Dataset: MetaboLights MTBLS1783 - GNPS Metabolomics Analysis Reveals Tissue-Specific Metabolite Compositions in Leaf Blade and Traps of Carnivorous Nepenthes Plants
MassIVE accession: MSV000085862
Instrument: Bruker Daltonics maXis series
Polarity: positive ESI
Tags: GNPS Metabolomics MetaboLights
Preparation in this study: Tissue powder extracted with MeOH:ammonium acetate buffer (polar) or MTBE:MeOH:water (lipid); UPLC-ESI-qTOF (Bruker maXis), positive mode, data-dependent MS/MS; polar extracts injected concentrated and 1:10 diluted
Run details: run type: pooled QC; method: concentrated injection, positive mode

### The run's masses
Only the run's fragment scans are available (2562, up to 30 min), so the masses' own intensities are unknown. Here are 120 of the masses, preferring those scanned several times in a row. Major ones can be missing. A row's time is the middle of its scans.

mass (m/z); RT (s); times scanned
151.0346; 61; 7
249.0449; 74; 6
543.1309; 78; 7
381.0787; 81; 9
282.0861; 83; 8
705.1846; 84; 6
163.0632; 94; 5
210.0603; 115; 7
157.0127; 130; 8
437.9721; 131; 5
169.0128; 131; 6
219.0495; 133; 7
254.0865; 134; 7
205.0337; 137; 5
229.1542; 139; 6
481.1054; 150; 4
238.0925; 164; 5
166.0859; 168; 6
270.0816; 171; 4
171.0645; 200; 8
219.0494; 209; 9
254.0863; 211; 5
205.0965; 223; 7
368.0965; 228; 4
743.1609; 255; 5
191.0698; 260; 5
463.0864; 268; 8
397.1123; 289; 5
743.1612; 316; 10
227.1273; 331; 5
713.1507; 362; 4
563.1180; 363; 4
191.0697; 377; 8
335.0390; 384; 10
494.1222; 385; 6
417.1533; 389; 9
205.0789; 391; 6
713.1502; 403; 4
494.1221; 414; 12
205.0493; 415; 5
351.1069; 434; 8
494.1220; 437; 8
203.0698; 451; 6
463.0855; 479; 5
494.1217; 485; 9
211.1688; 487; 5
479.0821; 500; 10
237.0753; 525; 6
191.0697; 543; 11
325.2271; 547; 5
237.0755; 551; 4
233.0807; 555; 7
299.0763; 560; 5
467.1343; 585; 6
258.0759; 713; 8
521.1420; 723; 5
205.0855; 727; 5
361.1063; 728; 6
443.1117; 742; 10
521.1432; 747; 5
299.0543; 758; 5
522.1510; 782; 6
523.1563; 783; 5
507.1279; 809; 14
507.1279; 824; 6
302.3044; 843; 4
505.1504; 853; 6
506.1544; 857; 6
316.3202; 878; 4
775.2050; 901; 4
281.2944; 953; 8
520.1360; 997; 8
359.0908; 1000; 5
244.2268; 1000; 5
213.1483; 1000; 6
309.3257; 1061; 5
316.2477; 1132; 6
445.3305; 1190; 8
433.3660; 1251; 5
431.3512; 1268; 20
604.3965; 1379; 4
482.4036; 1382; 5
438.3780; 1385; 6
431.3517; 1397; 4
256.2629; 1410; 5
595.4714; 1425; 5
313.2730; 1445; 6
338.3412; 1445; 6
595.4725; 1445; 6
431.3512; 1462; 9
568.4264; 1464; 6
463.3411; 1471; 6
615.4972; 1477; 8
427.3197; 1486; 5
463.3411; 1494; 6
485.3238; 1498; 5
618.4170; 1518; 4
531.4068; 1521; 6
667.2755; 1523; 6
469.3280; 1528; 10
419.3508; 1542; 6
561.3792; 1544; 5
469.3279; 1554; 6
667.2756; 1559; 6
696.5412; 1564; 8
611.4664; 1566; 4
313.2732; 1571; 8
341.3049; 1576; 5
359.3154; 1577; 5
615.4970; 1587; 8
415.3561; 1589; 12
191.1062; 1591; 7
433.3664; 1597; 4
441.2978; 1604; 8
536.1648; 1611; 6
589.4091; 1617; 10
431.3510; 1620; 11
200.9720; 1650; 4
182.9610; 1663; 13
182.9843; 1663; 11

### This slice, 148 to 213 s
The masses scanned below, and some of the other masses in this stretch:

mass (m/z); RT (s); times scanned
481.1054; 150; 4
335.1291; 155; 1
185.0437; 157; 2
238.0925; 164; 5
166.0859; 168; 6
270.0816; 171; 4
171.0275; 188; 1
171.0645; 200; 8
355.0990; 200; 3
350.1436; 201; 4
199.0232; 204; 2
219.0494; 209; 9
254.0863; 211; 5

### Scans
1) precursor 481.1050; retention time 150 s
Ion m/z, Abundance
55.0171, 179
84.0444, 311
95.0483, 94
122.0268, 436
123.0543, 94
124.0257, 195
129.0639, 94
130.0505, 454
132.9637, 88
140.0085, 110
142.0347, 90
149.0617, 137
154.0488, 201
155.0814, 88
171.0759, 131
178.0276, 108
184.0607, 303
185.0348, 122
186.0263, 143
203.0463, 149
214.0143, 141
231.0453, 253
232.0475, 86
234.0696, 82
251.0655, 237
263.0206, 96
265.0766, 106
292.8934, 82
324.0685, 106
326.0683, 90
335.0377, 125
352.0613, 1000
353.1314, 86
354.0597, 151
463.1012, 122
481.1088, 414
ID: Neutral losses: C5H7NO3 to 352.0613. By mass alone: 171.0759 C7H11N2O3+, 155.0814 C7H11N2O2+, 84.0444 C4H6NO+, 55.0171 C3H3O+. Commonly read as 84.0444 (glutamate or glutamine fragment), though other structures fit.

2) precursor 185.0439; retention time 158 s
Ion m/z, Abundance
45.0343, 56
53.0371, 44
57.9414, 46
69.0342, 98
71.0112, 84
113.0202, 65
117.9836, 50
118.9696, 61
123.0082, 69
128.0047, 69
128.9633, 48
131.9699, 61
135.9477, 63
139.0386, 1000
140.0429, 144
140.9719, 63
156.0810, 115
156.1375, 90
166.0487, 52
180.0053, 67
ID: C8H9O5+; most likely C8H8O5 as [M+H]+. No structure assigned. Estimated probability 0.86.
Annotated peaks:
139.0386 C7H7O3+ (CH2O2 lost)
69.0342 C4H5O+
45.0343 C2H5O+
Possible structures for C8H8O5 [M+H]+ (probability):
0.16 2-(3,4,5-trihydroxyphenyl)acetic Acid, O=C(O)Cc1cc(O)c(O)c(O)c1
0.03 2-[5-(formyloxymethyl)furan-2-yl]acetic acid, O=COCc1ccc(CC(=O)O)o1
0.81 none of these

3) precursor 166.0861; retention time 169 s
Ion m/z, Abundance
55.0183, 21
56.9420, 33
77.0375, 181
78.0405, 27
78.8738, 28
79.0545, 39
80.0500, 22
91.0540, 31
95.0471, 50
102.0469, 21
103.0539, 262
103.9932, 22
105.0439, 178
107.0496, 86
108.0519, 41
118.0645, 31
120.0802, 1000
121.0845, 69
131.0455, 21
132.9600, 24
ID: Phenylalanine, NC(Cc1ccccc1)C(=O)O; C9H11NO2, [M+H]+. No standard was run. Estimated probability 0.91. Class: Carboxylic acids and derivatives.
Annotated peaks:
120.0802 C8H10N+ phenylalanine immonium
107.0496 C7H7O+ (C2H5NO lost)
103.0539 C8H7+ (CH5NO2 lost)
77.0375 C6H5+ phenyl
Possible structures for C9H11NO2 [M+H]+ (probability):
0.91 Phenylalanine, NC(Cc1ccccc1)C(=O)O
0.09 none of these

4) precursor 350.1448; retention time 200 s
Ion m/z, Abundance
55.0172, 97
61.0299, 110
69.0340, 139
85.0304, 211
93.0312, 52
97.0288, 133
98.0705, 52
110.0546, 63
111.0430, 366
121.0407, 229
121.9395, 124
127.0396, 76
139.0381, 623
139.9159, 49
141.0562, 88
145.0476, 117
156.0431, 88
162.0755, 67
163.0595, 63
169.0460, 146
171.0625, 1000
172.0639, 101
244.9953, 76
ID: The ion is C14H24NO9+. This scan alone may not settle the call. Some main peaks are unassigned, so the spectrum may be mixed.

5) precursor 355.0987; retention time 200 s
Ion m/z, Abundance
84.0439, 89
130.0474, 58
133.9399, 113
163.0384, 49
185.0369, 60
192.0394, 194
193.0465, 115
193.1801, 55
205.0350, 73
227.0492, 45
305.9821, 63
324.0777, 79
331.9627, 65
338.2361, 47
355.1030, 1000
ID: Neutral losses: C6H10O5 to 193.0465. By mass alone: 84.0439 C4H6NO+. Commonly read as 84.0439 (glutamate or glutamine fragment), though other structures fit.

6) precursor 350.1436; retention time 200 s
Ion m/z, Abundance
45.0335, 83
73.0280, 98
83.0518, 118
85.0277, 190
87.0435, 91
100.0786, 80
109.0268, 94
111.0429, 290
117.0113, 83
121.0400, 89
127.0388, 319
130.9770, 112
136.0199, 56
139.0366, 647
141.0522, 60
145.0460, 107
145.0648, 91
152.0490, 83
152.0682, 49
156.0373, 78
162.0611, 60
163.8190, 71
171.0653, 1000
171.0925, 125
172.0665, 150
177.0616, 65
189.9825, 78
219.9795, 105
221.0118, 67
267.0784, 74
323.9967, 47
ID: C14H24NO9+; most likely C14H20O9 as [M+NH4]+. No structure assigned.

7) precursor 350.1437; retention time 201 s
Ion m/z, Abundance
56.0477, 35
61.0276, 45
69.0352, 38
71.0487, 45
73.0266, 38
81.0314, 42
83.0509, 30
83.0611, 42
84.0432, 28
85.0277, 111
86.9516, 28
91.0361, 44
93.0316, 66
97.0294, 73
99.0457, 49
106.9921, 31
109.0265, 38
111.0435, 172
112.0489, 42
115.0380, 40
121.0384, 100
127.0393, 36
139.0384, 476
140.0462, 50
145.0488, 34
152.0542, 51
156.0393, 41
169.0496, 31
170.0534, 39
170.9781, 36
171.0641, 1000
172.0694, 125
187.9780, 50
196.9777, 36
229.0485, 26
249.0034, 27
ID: C14H24NO9+; most likely C14H20O9 as [M+NH4]+. No structure assigned. Estimated probability 0.94. Class: Organooxygen compounds.
Annotated peaks:
171.0641 C8H11O4+
152.0542 C4H10NO5+
139.0384 C7H7O3+
111.0435 C6H7O2+
85.0277 C4H5O2+
71.0487 C4H7O+
61.0276 C2H5O2+
Possible structures for C14H20O9 [M+NH4]+ (probability):
0.23 Koaburaside, COc1cc(OC2OC(CO)C(O)C(O)C2O)cc(OC)c1O
0.10 Leonuriside A, COc1cc(O)cc(OC)c1OC1OC(CO)C(O)C(O)C1O
0.05 COc1ccc(O)c(OC2OC(CO)C(O)C(O)C2O)c1OC
0.62 none of these

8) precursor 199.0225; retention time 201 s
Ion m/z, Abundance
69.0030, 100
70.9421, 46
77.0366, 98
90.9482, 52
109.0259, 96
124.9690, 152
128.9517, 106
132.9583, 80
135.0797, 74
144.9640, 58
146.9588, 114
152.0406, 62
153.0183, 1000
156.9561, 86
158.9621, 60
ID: C8H7O6+; most likely C8H6O6 as [M+H]+. No structure assigned. This scan alone may not settle the call. Estimated probability 0.86.
Annotated peaks:
153.0183 C7H5O4+ (CH2O2 lost)
Possible structures for C8H6O6 [M+H]+ (probability):
0.10 O=C(O)C(=O)c1c(O)cc(O)cc1O
0.90 none of these

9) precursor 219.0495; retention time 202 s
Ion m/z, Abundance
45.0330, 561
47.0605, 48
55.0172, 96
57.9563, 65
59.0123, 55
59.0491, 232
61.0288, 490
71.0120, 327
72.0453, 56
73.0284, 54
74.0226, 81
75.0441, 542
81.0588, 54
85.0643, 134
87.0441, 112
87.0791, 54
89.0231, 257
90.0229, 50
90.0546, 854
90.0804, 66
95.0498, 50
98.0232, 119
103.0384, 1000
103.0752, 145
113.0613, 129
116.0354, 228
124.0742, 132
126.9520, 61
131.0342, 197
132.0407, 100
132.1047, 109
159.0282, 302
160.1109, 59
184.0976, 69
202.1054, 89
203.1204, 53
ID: C8H11O7+; most likely C8H10O7 as [M+H]+. No structure assigned. This scan alone may not settle the call. Estimated probability 0.82.
Annotated peaks:
159.0282 C6H7O5+ (C2H4O2 lost)
131.0342 C5H7O4+ (C3H4O3 lost)
103.0752 C5H11O2+
103.0384 C4H7O3+
95.0498 C6H7O+
89.0231 C3H5O3+
87.0441 C4H7O2+
85.0643 C5H9O+
75.0441 C3H7O2+
73.0284 C3H5O2+
71.0120 C3H3O2+
61.0288 C2H5O2+
59.0491 C3H7O+
59.0123 C2H3O2+
55.0172 C3H3O+
45.0330 C2H5O+

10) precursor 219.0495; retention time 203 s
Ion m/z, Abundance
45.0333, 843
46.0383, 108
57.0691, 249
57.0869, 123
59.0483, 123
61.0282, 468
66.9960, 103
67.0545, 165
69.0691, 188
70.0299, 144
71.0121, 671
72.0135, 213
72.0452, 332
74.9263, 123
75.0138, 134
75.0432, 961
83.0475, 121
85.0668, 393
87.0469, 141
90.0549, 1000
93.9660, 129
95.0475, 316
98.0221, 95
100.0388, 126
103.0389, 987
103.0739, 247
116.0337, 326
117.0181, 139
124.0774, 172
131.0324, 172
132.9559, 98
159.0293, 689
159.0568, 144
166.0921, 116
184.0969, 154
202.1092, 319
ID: C8H11O7+; most likely C8H10O7 as [M+H]+. No structure assigned. This scan alone may not settle the call. Estimated probability 0.82.
Annotated peaks:
159.0293 C6H7O5+ (C2H4O2 lost)
117.0181 C4H5O4+
103.0389 C4H7O3+
75.0432 C3H7O2+
71.0121 C3H3O2+
69.0691 C5H9+
67.0545 C5H7+
61.0282 C2H5O2+
59.0483 C3H7O+
57.0691 C4H9+
45.0333 C2H5O+

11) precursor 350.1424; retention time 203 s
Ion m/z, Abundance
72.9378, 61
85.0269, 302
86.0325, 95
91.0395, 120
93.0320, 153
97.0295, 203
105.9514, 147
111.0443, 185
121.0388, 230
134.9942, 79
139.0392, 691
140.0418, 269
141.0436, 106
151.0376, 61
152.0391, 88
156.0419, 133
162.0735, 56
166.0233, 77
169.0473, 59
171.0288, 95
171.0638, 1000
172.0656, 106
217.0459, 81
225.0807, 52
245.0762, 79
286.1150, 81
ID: The ion is C14H24NO9+. This scan alone may not settle the call.

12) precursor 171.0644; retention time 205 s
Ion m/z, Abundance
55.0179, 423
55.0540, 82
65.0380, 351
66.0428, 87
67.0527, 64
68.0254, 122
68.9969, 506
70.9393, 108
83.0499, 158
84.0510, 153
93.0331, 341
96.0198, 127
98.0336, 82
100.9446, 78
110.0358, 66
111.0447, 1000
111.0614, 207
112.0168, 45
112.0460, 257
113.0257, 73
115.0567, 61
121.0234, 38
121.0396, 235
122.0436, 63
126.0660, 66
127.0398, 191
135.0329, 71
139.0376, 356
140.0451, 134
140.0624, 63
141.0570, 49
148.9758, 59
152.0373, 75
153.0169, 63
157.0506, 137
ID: C8H11O4+; most likely C8H10O4 as [M+H]+. No structure assigned. This scan alone may not settle the call. Estimated probability 0.76.
Annotated peaks:
111.0447 C6H7O2+ (C2H4O2 lost)
96.0198 C5H4O2+•
93.0331 C6H5O+ (C2H6O3 lost)
83.0499 C5H7O+ (C3H4O3 lost)
68.9969 C3HO2+
65.0380 C5H5+
55.0540 C4H7+
55.0179 C3H3O+

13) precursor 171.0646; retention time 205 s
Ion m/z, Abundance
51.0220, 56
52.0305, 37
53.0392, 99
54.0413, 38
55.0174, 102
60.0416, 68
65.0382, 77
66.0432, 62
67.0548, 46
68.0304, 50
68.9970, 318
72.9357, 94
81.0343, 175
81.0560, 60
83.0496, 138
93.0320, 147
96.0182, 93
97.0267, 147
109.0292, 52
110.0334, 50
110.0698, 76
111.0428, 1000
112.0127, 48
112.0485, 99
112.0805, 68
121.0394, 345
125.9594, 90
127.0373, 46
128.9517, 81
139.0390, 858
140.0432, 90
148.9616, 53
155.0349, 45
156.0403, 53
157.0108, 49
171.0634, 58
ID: The ion is C8H11O4+. This scan alone may not settle the call.

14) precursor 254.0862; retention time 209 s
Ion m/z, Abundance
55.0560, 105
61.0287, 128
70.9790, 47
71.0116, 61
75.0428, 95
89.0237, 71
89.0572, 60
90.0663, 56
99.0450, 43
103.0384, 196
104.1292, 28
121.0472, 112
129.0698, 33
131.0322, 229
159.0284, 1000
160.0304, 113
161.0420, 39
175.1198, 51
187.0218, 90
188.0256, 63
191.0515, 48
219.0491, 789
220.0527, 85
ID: Ion formula probably C8H16NO8+. This scan alone may not settle the call. Estimated probability 0.84.
Annotated peaks:
219.0491 C8H11O7+ (H2O + NH3 lost)
159.0284 C6H7O5+
103.0384 C4H7O3+
89.0237 C3H5O3+
61.0287 C2H5O2+

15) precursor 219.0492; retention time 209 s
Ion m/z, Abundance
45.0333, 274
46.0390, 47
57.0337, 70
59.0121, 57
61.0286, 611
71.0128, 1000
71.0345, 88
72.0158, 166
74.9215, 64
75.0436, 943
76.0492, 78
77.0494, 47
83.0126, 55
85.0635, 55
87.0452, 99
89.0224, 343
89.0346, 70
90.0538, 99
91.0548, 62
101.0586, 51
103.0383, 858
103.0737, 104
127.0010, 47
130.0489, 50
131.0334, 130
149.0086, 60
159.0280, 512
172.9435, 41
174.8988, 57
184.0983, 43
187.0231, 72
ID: C8H11O7+; most likely C8H10O7 as [M+H]+. No structure assigned. Estimated probability 0.87.
Annotated peaks:
187.0231 C7H7O6+ (CH4O lost)
159.0280 C6H7O5+ (C2H4O2 lost)
149.0086 C4H5O6+ (C4H6O lost)
131.0334 C5H7O4+ (C3H4O3 lost)
103.0383 C4H7O3+
101.0586 C5H9O2+
89.0224 C3H5O3+
83.0126 C4H3O2+
75.0436 C3H7O2+
71.0128 C3H3O2+
61.0286 C2H5O2+
59.0121 C2H3O2+
57.0337 C3H5O+
45.0333 C2H5O+

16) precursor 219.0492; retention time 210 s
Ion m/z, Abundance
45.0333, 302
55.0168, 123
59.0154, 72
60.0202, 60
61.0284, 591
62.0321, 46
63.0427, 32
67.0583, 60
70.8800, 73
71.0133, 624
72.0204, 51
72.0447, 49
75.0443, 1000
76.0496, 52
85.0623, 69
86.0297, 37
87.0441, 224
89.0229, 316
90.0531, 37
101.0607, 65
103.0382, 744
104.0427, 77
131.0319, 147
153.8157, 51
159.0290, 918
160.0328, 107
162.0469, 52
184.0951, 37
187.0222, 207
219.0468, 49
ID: C8H11O7+; most likely C8H10O7 as [M+H]+. No structure assigned. Estimated probability 0.88.
Annotated peaks:
159.0290 C6H7O5+ (C2H4O2 lost)
103.0382 C4H7O3+
89.0229 C3H5O3+
87.0441 C4H7O2+
75.0443 C3H7O2+
71.0133 C3H3O2+
61.0284 C2H5O2+
55.0168 C3H3O+
45.0333 C2H5O+

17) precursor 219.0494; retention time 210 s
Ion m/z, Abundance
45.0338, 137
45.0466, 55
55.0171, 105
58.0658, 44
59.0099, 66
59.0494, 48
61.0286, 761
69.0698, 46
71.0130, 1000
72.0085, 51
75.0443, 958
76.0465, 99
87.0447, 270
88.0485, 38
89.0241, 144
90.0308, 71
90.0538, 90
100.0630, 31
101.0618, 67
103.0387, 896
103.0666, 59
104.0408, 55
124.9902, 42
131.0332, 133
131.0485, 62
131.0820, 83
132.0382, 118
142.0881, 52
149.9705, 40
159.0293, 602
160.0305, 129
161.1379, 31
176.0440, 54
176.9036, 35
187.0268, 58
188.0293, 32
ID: C8H11O7+; most likely C8H10O7 as [M+H]+. No structure assigned. Estimated probability 0.87.
Annotated peaks:
159.0293 C6H7O5+ (C2H4O2 lost)
131.0332 C5H7O4+ (C3H4O3 lost)
103.0387 C4H7O3+
89.0241 C3H5O3+
87.0447 C4H7O2+
75.0443 C3H7O2+
71.0130 C3H3O2+
69.0698 C5H9+
61.0286 C2H5O2+
59.0494 C3H7O+
55.0171 C3H3O+
45.0338 C2H5O+

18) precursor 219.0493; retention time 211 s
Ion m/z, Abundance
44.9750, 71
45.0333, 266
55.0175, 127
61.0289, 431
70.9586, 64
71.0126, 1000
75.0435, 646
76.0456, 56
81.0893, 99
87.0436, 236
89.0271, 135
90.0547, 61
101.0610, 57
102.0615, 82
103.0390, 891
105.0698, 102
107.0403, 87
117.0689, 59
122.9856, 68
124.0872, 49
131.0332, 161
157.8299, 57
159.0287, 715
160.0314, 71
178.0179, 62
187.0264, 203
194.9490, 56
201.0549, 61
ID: C8H11O7+; most likely C8H10O7 as [M+H]+. No structure assigned. Estimated probability 0.87.
Annotated peaks:
159.0287 C6H7O5+ (C2H4O2 lost)
131.0332 C5H7O4+ (C3H4O3 lost)
103.0390 C4H7O3+
87.0436 C4H7O2+
75.0435 C3H7O2+
71.0126 C3H3O2+
61.0289 C2H5O2+
55.0175 C3H3O+
45.0333 C2H5O+

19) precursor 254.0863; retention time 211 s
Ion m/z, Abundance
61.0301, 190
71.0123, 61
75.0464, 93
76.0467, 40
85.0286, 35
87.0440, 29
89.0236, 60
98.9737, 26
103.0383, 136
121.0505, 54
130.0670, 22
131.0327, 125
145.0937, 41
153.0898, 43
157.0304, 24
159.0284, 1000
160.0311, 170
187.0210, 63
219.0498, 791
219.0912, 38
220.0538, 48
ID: Ion formula probably C8H16NO8+. This scan alone may not settle the call. Estimated probability 0.84.
Annotated peaks:
219.0498 C8H11O7+ (H2O + NH3 lost)
159.0284 C6H7O5+
103.0383 C4H7O3+
89.0236 C3H5O3+
71.0123 C3H3O2+

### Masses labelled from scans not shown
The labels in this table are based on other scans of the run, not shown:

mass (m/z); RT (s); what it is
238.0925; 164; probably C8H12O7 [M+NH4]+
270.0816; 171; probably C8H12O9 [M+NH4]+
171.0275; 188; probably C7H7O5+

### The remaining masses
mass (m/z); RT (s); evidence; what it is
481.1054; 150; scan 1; no label
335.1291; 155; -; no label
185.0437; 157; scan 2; probably C8H8O5 [M+H]+
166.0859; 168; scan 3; Phenylalanine, C9H11NO2 [M+H]+
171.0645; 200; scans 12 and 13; probably C8H10O4 [M+H]+
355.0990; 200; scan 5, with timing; probably [M+Na]+ of the molecule that gives 350.1436 (C14H20O9)
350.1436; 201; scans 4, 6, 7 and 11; probably C14H20O9 [M+NH4]+
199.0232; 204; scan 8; probably C8H6O6 [M+H]+
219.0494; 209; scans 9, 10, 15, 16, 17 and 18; probably C8H10O7 [M+H]+
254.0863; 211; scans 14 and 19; tentatively C8H16NO8+

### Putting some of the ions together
- At 201 s, 2 masses probably come from one molecule, C14H20O9: 350.1436 [M+NH4]+ and 355.0990 [M+Na]+.